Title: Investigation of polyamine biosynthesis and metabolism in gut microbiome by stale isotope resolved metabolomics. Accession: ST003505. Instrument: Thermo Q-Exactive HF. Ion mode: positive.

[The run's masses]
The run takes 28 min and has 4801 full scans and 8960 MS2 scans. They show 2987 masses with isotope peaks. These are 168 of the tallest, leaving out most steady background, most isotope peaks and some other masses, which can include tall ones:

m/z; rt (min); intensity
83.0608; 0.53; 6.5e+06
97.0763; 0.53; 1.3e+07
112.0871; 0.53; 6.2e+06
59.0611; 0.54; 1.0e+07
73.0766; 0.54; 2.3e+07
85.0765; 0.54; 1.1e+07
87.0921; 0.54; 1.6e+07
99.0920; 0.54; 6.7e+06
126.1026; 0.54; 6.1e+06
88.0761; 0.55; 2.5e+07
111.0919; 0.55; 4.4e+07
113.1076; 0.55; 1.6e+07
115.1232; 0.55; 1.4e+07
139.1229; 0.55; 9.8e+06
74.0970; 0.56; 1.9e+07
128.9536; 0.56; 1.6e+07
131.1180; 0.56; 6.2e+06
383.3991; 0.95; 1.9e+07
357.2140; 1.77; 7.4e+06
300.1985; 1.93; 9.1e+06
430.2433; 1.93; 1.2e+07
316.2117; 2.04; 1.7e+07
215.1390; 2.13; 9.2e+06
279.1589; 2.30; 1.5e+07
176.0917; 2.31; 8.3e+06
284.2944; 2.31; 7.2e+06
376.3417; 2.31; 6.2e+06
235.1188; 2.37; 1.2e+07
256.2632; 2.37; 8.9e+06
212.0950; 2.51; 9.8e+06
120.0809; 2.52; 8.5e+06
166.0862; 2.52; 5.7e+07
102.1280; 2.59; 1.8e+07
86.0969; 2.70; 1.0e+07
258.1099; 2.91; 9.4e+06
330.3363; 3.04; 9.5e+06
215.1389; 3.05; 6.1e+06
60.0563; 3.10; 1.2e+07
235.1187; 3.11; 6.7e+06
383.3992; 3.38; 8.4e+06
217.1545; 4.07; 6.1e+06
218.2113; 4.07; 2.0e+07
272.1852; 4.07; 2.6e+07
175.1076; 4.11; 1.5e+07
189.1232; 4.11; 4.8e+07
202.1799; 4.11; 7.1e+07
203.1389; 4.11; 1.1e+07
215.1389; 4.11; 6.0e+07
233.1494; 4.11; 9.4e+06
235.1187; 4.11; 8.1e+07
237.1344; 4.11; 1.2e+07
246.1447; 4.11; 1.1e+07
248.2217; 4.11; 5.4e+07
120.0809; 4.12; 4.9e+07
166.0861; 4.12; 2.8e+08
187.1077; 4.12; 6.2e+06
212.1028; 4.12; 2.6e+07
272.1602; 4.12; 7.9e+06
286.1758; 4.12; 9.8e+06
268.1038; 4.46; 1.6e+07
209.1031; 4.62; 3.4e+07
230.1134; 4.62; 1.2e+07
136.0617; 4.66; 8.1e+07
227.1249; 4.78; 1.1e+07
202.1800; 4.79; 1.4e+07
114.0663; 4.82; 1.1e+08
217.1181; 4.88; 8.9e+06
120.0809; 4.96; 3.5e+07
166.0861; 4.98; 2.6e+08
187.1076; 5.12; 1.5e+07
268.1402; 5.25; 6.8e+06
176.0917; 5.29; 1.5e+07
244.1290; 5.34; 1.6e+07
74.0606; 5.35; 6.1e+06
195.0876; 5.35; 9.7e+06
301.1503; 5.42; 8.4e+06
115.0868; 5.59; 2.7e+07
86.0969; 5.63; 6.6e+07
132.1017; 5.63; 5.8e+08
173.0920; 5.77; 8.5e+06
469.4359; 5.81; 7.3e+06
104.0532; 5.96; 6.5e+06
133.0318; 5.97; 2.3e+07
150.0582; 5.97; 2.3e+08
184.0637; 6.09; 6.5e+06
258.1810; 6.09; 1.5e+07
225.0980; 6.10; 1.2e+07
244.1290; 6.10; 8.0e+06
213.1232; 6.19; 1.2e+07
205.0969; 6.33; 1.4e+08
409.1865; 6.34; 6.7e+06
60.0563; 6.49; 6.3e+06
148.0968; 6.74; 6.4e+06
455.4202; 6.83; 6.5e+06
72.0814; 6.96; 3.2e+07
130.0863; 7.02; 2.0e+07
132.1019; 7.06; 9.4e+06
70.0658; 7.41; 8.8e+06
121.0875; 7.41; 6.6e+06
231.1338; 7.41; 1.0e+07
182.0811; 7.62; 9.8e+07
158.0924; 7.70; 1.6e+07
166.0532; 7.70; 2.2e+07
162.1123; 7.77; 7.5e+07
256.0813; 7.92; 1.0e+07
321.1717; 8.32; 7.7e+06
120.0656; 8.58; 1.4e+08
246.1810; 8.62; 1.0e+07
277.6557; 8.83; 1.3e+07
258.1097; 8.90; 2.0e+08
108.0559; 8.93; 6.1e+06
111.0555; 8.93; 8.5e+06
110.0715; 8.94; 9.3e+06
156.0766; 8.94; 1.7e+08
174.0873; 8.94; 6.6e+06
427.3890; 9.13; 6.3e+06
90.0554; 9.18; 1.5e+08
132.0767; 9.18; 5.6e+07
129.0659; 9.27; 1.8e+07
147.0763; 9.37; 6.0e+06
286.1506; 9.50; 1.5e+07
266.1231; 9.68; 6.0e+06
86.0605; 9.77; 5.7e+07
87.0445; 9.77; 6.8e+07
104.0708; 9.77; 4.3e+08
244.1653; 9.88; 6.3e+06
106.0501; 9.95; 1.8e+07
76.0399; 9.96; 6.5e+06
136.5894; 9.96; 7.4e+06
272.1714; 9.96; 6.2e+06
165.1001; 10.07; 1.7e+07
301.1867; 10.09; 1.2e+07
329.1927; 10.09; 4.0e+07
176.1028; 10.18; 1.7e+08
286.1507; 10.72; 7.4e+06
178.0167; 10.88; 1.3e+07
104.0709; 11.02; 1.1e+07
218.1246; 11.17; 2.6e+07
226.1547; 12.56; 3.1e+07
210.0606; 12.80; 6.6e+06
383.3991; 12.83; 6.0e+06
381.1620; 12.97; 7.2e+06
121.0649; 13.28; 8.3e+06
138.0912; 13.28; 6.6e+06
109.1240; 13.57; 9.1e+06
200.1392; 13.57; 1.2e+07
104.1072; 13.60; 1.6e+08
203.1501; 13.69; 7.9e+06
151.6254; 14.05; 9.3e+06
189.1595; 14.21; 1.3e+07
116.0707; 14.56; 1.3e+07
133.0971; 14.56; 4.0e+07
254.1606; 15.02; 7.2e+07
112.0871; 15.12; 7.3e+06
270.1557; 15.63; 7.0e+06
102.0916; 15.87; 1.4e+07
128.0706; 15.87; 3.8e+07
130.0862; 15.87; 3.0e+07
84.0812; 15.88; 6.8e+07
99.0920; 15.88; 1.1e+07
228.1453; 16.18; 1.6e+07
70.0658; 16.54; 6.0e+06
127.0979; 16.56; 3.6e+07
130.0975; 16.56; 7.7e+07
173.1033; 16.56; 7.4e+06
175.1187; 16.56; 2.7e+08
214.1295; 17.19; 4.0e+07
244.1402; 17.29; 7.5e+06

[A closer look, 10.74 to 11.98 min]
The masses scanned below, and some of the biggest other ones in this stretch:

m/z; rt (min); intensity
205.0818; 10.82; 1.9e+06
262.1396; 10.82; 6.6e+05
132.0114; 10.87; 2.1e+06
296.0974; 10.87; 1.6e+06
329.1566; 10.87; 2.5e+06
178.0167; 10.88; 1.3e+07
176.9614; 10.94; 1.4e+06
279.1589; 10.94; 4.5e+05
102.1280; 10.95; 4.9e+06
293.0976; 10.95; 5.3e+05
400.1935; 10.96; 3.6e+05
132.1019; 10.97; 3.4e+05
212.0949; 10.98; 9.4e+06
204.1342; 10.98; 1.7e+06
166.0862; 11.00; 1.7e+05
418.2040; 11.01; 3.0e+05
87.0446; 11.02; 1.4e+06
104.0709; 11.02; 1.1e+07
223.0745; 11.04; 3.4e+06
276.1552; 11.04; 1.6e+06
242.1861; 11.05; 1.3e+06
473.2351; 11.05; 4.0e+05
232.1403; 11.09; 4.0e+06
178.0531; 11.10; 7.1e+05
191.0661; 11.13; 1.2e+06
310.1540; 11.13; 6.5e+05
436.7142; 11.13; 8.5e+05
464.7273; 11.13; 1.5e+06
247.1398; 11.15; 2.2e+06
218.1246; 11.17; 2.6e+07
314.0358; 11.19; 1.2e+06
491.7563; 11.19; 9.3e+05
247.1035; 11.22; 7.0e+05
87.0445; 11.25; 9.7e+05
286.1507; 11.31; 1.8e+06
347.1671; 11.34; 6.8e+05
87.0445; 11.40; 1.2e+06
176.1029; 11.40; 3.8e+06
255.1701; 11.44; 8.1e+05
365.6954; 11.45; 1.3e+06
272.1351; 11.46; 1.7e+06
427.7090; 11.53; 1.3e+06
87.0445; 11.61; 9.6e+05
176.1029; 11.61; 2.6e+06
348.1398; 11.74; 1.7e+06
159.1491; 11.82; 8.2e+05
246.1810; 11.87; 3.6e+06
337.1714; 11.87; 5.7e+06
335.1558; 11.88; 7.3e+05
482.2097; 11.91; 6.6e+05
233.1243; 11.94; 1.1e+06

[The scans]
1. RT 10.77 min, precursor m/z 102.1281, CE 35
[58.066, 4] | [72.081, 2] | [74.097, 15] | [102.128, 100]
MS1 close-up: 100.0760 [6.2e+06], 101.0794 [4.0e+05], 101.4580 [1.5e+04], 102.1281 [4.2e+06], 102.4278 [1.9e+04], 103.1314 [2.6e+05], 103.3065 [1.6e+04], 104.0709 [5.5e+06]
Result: Tentatively Triethylamine, CCN(CC)CC (C6H15N, [M+H]+). Estimated probability 0.55. Class: Organonitrogen compounds.
Chance of each structure for C6H15N [M+H]+: Triethylamine, CCN(CC)CC 0.55; other 0.45
Peak formulas, by exact mass: 58.066 = C3H8N+; 72.081 = C4H10N+; 74.097 = C4H12N+; 102.128 = precursor

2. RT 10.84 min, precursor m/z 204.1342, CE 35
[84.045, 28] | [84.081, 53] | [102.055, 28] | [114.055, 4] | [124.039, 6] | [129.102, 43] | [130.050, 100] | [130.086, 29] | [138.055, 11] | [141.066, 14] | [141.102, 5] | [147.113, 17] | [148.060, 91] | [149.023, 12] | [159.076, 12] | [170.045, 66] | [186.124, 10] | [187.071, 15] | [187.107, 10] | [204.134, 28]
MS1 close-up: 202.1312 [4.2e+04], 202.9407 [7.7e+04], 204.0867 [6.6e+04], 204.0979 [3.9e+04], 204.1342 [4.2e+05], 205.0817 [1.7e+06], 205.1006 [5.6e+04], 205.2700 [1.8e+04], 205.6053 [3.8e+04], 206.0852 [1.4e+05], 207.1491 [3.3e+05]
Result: C8H18N3O3+; most likely C8H17N3O3 as [M+H]+. No structure assigned. Estimated probability 0.82. Class: Carboxylic acids and derivatives.
Chance of each structure for C8H17N3O3 [M+H]+: GK dipeptide, NCCCCC(NC(=O)CN)C(=O)O 0.32; other 0.68
Peak formulas, by exact mass: 84.045 = C4H6NO+; 84.081 = C5H10N+; 102.055 = C4H8NO2+; 114.055 = C5H8NO2+; 129.102 = C6H13N2O+; 130.050 = C5H8NO3+; 130.086 = C6H12NO2+; 141.066 = C6H9N2O2+; 141.102 = C7H13N2O+; 147.113 = C6H15N2O2+; 159.076 = C6H11N2O3+; 186.124 = C8H16N3O2+; 204.134 = precursor

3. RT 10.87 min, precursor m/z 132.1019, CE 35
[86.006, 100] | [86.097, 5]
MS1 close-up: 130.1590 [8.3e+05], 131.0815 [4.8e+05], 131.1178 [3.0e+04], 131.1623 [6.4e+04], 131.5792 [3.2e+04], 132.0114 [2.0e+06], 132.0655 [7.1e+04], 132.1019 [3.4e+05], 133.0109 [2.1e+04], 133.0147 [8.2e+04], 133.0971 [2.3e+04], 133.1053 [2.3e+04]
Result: Composition C6H14NO2+; not identified further. May be an in-source fragment. Some main peaks are unassigned, so the spectrum may be mixed. The spectrum may be mixed.

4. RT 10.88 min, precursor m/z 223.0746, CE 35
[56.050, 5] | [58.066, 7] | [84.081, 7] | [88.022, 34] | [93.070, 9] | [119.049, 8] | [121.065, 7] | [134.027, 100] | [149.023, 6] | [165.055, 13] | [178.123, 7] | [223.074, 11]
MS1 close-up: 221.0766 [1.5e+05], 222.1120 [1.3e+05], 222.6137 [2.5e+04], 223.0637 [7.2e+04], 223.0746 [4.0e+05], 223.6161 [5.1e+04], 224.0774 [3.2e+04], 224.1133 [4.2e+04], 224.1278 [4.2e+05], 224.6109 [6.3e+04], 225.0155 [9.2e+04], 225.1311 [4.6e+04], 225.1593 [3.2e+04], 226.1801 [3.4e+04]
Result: [M+H]+ of C7H14N2O4S, probably Cystathionine, NC(CCSCC(N)C(=O)O)C(=O)O. Estimated probability 0.80. Class: Carboxylic acids and derivatives.
Chance of each structure for C7H14N2O4S [M+H]+: Cystathionine, NC(CCSCC(N)C(=O)O)C(=O)O 0.80; other 0.20
Peak formulas, by exact mass: 56.050 = C3H6N+; 58.066 = C3H8N+; 84.081 = C5H10N+; 88.022 = C3H6NS+; 93.070 = C7H9+; 134.027 = C4H8NO2S+; 223.074 = precursor

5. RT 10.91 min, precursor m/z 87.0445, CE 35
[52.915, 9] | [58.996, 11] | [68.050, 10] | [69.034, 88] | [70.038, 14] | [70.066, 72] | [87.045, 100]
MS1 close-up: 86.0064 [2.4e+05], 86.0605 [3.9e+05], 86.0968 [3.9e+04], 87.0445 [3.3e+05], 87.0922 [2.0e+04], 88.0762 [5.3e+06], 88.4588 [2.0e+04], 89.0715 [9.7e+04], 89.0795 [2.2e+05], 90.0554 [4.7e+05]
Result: Precursor loses H2O to 69.034. Small ions: 69.034 C4H5O+. Formula: undetermined. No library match.

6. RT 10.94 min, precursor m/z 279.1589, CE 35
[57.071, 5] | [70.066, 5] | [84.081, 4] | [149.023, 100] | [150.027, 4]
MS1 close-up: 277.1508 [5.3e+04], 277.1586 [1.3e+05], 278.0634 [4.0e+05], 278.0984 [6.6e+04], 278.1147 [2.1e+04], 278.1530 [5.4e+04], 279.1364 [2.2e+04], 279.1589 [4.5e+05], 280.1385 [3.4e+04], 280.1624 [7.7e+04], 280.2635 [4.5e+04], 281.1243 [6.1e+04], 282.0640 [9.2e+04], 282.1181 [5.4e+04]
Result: Tentatively Dibutyl phthalate, CCCCOC(=O)c1ccccc1C(=O)OCCCC or a related isomer (C16H22O4, [M+H]+). Estimated probability 0.53. Class: Benzene and substituted derivatives. This scan alone may not settle the call.
Peak formulas, by exact mass: 57.071 = C4H9+; 149.023 = C8H5O3+

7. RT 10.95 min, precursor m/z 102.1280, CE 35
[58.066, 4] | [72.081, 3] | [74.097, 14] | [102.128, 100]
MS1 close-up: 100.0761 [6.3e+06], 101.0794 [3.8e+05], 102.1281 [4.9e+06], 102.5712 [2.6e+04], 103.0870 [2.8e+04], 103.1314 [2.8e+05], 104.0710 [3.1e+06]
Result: Tentatively Triethylamine, CCN(CC)CC (C6H15N, [M+H]+). Estimated probability 0.55. Class: Organonitrogen compounds.
Chance of each structure for C6H15N [M+H]+: Triethylamine, CCN(CC)CC 0.55; other 0.45
Peak formulas, by exact mass: 58.066 = C3H8N+; 72.081 = C4H10N+; 74.097 = C4H12N+; 102.128 = precursor

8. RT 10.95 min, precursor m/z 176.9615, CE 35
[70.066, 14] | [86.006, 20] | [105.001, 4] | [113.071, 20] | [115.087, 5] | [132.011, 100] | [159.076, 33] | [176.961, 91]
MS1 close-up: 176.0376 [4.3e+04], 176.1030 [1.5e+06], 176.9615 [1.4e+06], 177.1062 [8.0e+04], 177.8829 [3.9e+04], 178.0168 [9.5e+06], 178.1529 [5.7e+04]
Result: Formula: undetermined. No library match.

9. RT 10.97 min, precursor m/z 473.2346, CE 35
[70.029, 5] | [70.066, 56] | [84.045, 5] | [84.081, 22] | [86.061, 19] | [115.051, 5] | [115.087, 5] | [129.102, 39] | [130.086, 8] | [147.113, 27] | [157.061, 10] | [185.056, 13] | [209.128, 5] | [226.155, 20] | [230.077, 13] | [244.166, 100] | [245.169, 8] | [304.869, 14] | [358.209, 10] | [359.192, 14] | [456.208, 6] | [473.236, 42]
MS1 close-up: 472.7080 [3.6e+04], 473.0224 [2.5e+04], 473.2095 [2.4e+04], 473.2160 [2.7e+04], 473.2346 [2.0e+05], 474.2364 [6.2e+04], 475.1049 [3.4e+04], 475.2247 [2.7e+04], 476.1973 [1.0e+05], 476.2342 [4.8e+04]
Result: C19H33N6O8+; most likely C19H32N6O8 as [M+H]+. No structure assigned. Estimated probability 0.97.
Chance of each structure for C19H32N6O8 [M+H]+: NCCCCC(NC(=O)C1CCCN1C(=O)C(CC(=O)O)NC(=O)C(N)CC(N)=O)C(=O)O (in silico) 0.13; NCCCCC(NC(=O)C1CCCN1C(=O)C(CC(N)=O)NC(=O)C(N)CC(=O)O)C(=O)O (in silico) 0.04; other 0.83
Peak formulas, by exact mass: 70.029 = C3H4NO+; 70.066 = C4H8N+; 84.045 = C4H6NO+; 84.081 = C5H10N+; 86.061 = C4H8NO+; 115.051 = C4H7N2O2+; 115.087 = C5H11N2O+; 129.102 = C6H13N2O+; 130.086 = C6H12NO2+; 147.113 = C6H15N2O2+; 157.061 = C6H9N2O3+; 185.056 = C7H9N2O4+; 209.128 = C11H17N2O2+; 226.155 = C11H20N3O2+; 230.077 = C8H12N3O5+; 244.166 = C11H22N3O3+; 358.209 = C15H28N5O5+; 473.236 = precursor

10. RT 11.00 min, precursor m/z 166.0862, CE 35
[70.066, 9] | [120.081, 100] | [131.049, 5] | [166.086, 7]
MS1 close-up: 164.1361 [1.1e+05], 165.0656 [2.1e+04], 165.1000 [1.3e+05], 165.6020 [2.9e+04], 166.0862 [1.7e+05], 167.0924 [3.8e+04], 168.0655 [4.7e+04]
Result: Composition C9H12NO2+; not identified further. Estimated probability 1.00. Class: Carboxylic acids and derivatives. May be an in-source fragment.
Peak formulas, by exact mass: 70.066 = C4H8N+; 120.081 = C8H10N+; 131.049 = C9H7O+; 166.086 = precursor

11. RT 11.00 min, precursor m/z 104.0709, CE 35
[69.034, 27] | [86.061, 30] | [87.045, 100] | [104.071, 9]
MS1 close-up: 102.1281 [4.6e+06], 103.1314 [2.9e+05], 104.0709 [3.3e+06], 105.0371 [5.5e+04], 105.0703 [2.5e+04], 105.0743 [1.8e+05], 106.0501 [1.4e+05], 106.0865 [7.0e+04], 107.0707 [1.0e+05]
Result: C4H10NO2+; most likely C4H9NO2 as [M+H]+. No structure assigned. Estimated probability 0.95.
Chance of each structure for C4H9NO2 [M+H]+: gamma-Aminobutyric acid, NCCCC(=O)O 0.41; other 0.59
Peak formulas, by exact mass: 69.034 = C4H5O+; 86.061 = C4H8NO+; 87.045 = C4H7O2+; 104.071 = precursor

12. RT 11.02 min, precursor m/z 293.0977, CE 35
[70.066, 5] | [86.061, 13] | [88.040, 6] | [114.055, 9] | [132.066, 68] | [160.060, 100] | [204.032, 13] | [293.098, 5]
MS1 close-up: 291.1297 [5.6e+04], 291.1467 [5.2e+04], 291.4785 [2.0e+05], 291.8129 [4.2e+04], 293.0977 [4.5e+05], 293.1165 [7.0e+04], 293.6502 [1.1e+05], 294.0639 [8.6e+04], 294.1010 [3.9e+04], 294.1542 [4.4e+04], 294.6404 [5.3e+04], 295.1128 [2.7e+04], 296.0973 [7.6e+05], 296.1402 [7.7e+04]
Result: [M+H]+ of EDTA (C10H16N2O8); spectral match. C(=O)(O)CN(CCN(CC(=O)O)CC(=O)O)CC(=O)O Isomers are not excluded. Compound class: Carboxylic acids and derivatives.
Peak formulas, by exact mass: 86.061 = C4H8NO+; 88.040 = C3H6NO2+; 114.055 = C5H8NO2+; 132.066 = C5H10NO3+; 160.060 = C6H10NO4+ (*CCN(CC(=O)O)CC(=O)O); 293.098 = precursor

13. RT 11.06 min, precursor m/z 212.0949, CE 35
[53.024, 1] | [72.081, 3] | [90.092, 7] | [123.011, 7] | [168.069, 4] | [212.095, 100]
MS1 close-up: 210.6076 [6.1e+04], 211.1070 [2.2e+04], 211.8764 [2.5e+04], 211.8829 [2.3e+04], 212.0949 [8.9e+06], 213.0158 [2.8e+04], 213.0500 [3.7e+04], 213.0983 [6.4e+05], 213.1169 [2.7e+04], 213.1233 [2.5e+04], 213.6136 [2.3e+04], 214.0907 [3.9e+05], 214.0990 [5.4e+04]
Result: Composition C7H18NO4S+; not identified further. Estimated probability 1.00. Class: Organic sulfonic acids and derivatives.
Peak formulas, by exact mass: 72.081 = C4H10N+; 90.092 = C4H12NO+; 123.011 = C3H7O3S+; 168.069 = C5H14NO3S+; 212.095 = precursor

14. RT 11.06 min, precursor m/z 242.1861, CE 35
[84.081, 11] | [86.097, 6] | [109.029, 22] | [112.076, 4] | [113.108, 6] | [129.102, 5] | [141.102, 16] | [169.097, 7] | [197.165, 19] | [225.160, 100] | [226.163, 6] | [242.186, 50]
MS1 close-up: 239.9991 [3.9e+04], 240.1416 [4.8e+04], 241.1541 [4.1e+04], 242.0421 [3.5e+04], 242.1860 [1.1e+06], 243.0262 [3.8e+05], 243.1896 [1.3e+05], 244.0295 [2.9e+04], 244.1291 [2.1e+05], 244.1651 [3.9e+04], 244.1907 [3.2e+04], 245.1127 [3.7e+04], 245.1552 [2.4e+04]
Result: C12H24N3O2+; most likely C12H23N3O2 as [M+H]+. No structure assigned. Estimated probability 0.73.
Chance of each structure for C12H23N3O2 [M+H]+: 3-(4-aminobutyl)-6-(2-methylpropyl)piperazine-2,5-dione, CC(C)CC1NC(=O)C(CCCCN)NC1=O 0.40; 3-(4-aminobutyl)-6-[(2S)-butan-2-yl]piperazine-2,5-dione, CCC(C)C1NC(=O)C(CCCCN)NC1=O (in silico) 0.10; other 0.50
Peak formulas, by exact mass: 84.081 = C5H10N+; 86.097 = C5H12N+; 109.029 = C6H5O2+; 112.076 = C6H10NO+; 113.108 = C6H13N2+; 129.102 = C6H13N2O+; 141.102 = C7H13N2O+; 169.097 = C8H13N2O2+; 197.165 = C11H21N2O+; 225.160 = C12H21N2O2+; 242.186 = precursor

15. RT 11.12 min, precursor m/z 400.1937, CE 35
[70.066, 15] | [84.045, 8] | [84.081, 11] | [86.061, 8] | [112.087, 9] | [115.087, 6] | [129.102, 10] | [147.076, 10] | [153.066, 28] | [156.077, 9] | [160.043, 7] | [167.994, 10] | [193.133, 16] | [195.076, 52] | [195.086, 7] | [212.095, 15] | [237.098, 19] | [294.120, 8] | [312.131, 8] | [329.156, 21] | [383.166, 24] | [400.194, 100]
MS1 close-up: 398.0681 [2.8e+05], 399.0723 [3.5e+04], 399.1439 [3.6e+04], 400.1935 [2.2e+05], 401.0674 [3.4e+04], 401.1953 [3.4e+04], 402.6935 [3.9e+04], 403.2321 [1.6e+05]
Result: Composition C15H26N7O6+; not identified further. Another ion of the same compound would help confirm this. Estimated probability 0.96.
Peak formulas, by exact mass: 70.066 = C4H8N+; 84.045 = C4H6NO+; 84.081 = C5H10N+; 86.061 = C4H8NO+; 112.087 = C5H10N3+; 115.087 = C5H11N2O+; 129.102 = C6H13N2O+; 147.076 = C5H11N2O3+; 153.066 = C7H9N2O2+; 156.077 = C6H10N3O2+; 193.133 = C11H17N2O+; 195.076 = C9H11N2O3+; 195.086 = C7H15O6+; 237.098 = C10H13N4O3+; 294.120 = C12H16N5O4+; 312.131 = C12H18N5O5+; 400.194 = precursor

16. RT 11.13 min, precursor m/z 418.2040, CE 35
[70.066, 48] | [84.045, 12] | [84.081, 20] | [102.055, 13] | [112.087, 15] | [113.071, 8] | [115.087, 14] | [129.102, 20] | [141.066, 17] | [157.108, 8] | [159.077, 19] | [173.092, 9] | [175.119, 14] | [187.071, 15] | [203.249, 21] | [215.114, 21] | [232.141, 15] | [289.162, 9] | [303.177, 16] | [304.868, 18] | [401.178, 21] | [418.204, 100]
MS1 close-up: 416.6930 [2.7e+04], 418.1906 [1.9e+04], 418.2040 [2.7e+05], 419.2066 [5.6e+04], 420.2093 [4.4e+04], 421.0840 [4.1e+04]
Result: C15H28N7O7+; most likely C15H27N7O7 as [M+H]+. No structure assigned. Estimated probability 0.94. Class: Polypeptides.
Peak formulas, by exact mass: 70.066 = C4H8N+; 84.045 = C4H6NO+; 84.081 = C5H10N+; 102.055 = C4H8NO2+; 112.087 = C5H10N3+; 113.071 = C5H9N2O+; 115.087 = C5H11N2O+; 129.102 = C6H13N2O+; 141.066 = C6H9N2O2+; 157.108 = C6H13N4O+; 159.077 = C6H11N2O3+; 173.092 = C7H13N2O3+; 175.119 = C6H15N4O2+; 187.071 = C7H11N2O4+; 215.114 = C8H15N4O3+; 232.141 = C8H18N5O3+; 289.162 = C10H21N6O4+; 401.178 = C15H25N6O7+; 418.204 = precursor

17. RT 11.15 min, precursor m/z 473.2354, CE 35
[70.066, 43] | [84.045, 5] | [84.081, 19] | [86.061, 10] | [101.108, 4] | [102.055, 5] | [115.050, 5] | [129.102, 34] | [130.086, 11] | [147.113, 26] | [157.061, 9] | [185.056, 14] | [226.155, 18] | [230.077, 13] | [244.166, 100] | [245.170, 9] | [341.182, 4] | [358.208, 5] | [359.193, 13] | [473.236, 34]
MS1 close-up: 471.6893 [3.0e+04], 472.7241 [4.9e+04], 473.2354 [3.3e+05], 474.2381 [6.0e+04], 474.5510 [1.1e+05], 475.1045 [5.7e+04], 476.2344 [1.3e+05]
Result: C19H33N6O8+; most likely C19H32N6O8 as [M+H]+. No structure assigned. Estimated probability 0.98.
Chance of each structure for C19H32N6O8 [M+H]+: NCCCCC(NC(=O)C1CCCN1C(=O)C(CC(=O)O)NC(=O)C(N)CC(N)=O)C(=O)O (in silico) 0.13; NCCCCC(NC(=O)C1CCCN1C(=O)C(CC(N)=O)NC(=O)C(N)CC(=O)O)C(=O)O (in silico) 0.04; other 0.83
Peak formulas, by exact mass: 70.066 = C4H8N+; 84.045 = C4H6NO+; 84.081 = C5H10N+; 86.061 = C4H8NO+; 101.108 = C5H13N2+; 102.055 = C4H8NO2+; 115.050 = C4H7N2O2+; 129.102 = C6H13N2O+; 130.086 = C6H12NO2+; 147.113 = C6H15N2O2+; 157.061 = C6H9N2O3+; 185.056 = C7H9N2O4+; 226.155 = C11H20N3O2+; 230.077 = C8H12N3O5+; 244.166 = C11H22N3O3+; 341.182 = C15H25N4O5+; 359.193 = C15H27N4O6+; 473.236 = precursor

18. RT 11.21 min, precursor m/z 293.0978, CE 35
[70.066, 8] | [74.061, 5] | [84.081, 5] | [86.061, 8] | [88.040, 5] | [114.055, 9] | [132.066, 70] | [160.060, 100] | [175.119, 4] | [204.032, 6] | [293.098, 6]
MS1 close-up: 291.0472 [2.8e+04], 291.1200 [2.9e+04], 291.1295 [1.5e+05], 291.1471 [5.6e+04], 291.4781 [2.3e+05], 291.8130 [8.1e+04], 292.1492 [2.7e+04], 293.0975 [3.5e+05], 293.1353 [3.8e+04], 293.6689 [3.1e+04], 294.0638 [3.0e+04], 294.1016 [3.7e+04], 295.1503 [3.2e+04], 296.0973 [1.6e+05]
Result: EDTA, C10H16N2O8, [M+H]+, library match (level 2). SMILES O=C(O)CN(CCN(CC(=O)O)CC(=O)O)CC(=O)O. (Carboxylic acids and derivatives).
Peak formulas, by exact mass: 74.061 = C3H8NO+; 86.061 = C4H8NO+; 88.040 = C3H6NO2+; 114.055 = C5H8NO2+; 132.066 = C5H10NO3+; 160.060 = C6H10NO4+ (*CCN(CC(=O)O)CC(=O)O); 293.098 = precursor

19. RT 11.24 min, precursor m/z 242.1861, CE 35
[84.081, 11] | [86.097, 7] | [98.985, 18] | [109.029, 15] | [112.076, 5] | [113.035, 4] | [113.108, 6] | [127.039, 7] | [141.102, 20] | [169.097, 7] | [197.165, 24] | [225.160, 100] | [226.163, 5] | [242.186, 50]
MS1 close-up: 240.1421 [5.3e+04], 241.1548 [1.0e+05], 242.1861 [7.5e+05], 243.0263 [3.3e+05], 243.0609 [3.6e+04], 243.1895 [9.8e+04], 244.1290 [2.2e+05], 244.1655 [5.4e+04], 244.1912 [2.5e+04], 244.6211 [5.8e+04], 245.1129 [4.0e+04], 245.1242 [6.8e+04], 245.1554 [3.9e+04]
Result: C12H24N3O2+; most likely C12H23N3O2 as [M+H]+. No structure assigned. Estimated probability 0.72.
Chance of each structure for C12H23N3O2 [M+H]+: 3-(4-aminobutyl)-6-(2-methylpropyl)piperazine-2,5-dione, CC(C)CC1NC(=O)C(CCCCN)NC1=O 0.40; 3-(4-aminobutyl)-6-[(2S)-butan-2-yl]piperazine-2,5-dione, CCC(C)C1NC(=O)C(CCCCN)NC1=O (in silico) 0.10; other 0.50
Peak formulas, by exact mass: 84.081 = C5H10N+; 86.097 = C5H12N+; 109.029 = C6H5O2+; 112.076 = C6H10NO+; 113.035 = C4H5N2O2+; 113.108 = C6H13N2+; 141.102 = C7H13N2O+; 169.097 = C8H13N2O2+; 197.165 = C11H21N2O+; 225.160 = C12H21N2O2+; 242.186 = precursor

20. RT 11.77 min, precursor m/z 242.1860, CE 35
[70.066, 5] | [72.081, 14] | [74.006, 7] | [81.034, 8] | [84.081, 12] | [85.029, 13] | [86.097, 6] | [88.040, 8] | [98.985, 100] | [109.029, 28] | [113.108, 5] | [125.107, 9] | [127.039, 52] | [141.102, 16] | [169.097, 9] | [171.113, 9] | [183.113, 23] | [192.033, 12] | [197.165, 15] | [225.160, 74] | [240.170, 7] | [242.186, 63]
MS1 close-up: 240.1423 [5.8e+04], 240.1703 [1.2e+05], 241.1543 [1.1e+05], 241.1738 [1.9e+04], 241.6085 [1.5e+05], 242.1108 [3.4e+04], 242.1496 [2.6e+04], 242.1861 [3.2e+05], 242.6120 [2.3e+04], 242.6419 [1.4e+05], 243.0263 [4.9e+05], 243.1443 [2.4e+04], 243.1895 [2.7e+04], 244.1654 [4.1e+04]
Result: C12H24N3O2+; most likely C12H23N3O2 as [M+H]+. No structure assigned. Estimated probability 0.85. The spectrum may be mixed.
Chance of each structure for C12H23N3O2 [M+H]+: 3-(4-aminobutyl)-6-(2-methylpropyl)piperazine-2,5-dione, CC(C)CC1NC(=O)C(CCCCN)NC1=O 0.13; other 0.87
Peak formulas, by exact mass: 70.066 = C4H8N+; 72.081 = C4H10N+; 81.034 = C5H5O+; 84.081 = C5H10N+; 85.029 = C4H5O2+; 86.097 = C5H12N+; 88.040 = C3H6NO2+; 109.029 = C6H5O2+; 113.108 = C6H13N2+; 125.107 = C7H13N2+; 141.102 = C7H13N2O+; 169.097 = C8H13N2O2+; 171.113 = C8H15N2O2+; 183.113 = C9H15N2O2+; 197.165 = C11H21N2O+; 225.160 = C12H21N2O2+; 242.186 = precursor

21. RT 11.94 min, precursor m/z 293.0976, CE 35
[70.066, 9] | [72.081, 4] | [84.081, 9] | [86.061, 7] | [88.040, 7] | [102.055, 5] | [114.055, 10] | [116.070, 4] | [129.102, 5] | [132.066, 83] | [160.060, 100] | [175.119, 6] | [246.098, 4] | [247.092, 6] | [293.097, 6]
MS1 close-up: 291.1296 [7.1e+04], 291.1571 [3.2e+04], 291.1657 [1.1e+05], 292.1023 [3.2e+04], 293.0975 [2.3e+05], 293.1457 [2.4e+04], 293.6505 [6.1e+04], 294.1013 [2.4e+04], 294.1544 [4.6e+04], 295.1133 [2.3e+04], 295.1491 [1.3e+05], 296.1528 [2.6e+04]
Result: [M+H]+ of C10H16N2O8, probably EDTA, O=C(O)CN(CCN(CC(=O)O)CC(=O)O)CC(=O)O. Estimated probability 0.89. Class: Carboxylic acids and derivatives.
Chance of each structure for C10H16N2O8 [M+H]+: EDTA, O=C(O)CN(CCN(CC(=O)O)CC(=O)O)CC(=O)O 0.89; other 0.11
Peak formulas, by exact mass: 70.066 = C4H8N+; 72.081 = C4H10N+; 84.081 = C5H10N+; 86.061 = C4H8NO+; 88.040 = C3H6NO2+; 102.055 = C4H8NO2+; 114.055 = C5H8NO2+; 116.070 = C5H10NO2+; 129.102 = C6H13N2O+; 132.066 = C5H10NO3+; 160.060 = C6H10NO4+ (*CCN(CC(=O)O)CC(=O)O); 293.097 = precursor

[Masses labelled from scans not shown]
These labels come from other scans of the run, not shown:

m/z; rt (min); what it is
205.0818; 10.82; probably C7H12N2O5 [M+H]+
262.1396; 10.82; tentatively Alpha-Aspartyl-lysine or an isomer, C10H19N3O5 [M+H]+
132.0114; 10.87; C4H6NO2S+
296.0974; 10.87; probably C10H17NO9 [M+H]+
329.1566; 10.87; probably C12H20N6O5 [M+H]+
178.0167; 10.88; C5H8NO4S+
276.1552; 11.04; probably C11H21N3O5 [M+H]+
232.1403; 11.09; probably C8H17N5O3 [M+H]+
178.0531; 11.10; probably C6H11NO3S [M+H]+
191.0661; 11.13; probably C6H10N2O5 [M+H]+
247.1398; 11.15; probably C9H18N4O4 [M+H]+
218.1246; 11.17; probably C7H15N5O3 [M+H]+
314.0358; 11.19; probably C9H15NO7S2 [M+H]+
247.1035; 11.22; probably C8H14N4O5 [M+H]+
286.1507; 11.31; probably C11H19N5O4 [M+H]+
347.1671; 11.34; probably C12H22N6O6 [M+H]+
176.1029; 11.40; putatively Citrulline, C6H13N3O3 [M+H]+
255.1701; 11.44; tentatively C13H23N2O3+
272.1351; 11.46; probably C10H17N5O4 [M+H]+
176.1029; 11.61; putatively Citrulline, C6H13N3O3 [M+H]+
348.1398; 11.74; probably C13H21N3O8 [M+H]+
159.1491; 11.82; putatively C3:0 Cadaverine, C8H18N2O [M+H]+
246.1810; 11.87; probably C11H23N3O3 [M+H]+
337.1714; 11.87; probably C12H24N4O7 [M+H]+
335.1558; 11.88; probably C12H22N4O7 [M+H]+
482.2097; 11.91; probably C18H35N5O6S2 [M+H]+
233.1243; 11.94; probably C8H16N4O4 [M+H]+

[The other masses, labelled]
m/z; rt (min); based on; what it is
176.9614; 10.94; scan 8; not assigned
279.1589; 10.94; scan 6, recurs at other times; tentatively Dibutyl phthalate or an isomer, C16H22O4 [M+H]+, usually a lab contaminant (perhaps background, or a peak's tail)
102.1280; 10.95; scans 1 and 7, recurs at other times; tentatively Triethylamine, C6H15N [M+H]+, usually a lab contaminant (perhaps background, or a peak's tail)
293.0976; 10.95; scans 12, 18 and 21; putatively EDTA, C10H16N2O8 [M+H]+, usually a lab contaminant
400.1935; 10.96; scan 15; probably C15H26N7O6+
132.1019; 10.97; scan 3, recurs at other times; probably C6H14NO2+ (the spectrum may be mixed) (perhaps background, or a peak's tail)
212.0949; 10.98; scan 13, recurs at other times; C7H18NO4S+ (perhaps background, or a peak's tail)
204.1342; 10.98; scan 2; probably C8H17N3O3 [M+H]+
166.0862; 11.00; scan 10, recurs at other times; C9H12NO2+ (perhaps background, or a peak's tail)
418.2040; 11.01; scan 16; probably C15H27N7O7 [M+H]+
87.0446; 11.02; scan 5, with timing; probably [M+H-NH3]+ of the molecule that gives 104.0709 (C4H9NO2)
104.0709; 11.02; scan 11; probably C4H9NO2 [M+H]+
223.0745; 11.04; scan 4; likely Cystathionine, C7H14N2O4S [M+H]+
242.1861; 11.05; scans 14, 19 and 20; probably C12H23N3O2 [M+H]+
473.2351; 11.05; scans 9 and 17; probably C19H32N6O8 [M+H]+
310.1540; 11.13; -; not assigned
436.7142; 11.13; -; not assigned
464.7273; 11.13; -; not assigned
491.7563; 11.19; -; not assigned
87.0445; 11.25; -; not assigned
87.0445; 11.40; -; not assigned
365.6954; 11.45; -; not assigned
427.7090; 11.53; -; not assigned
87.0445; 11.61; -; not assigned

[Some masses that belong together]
- At 11.02 min, 2 masses probably come from one molecule, C4H9NO2: 104.0709 [M+H]+ and 87.0446 [M+H-NH3]+.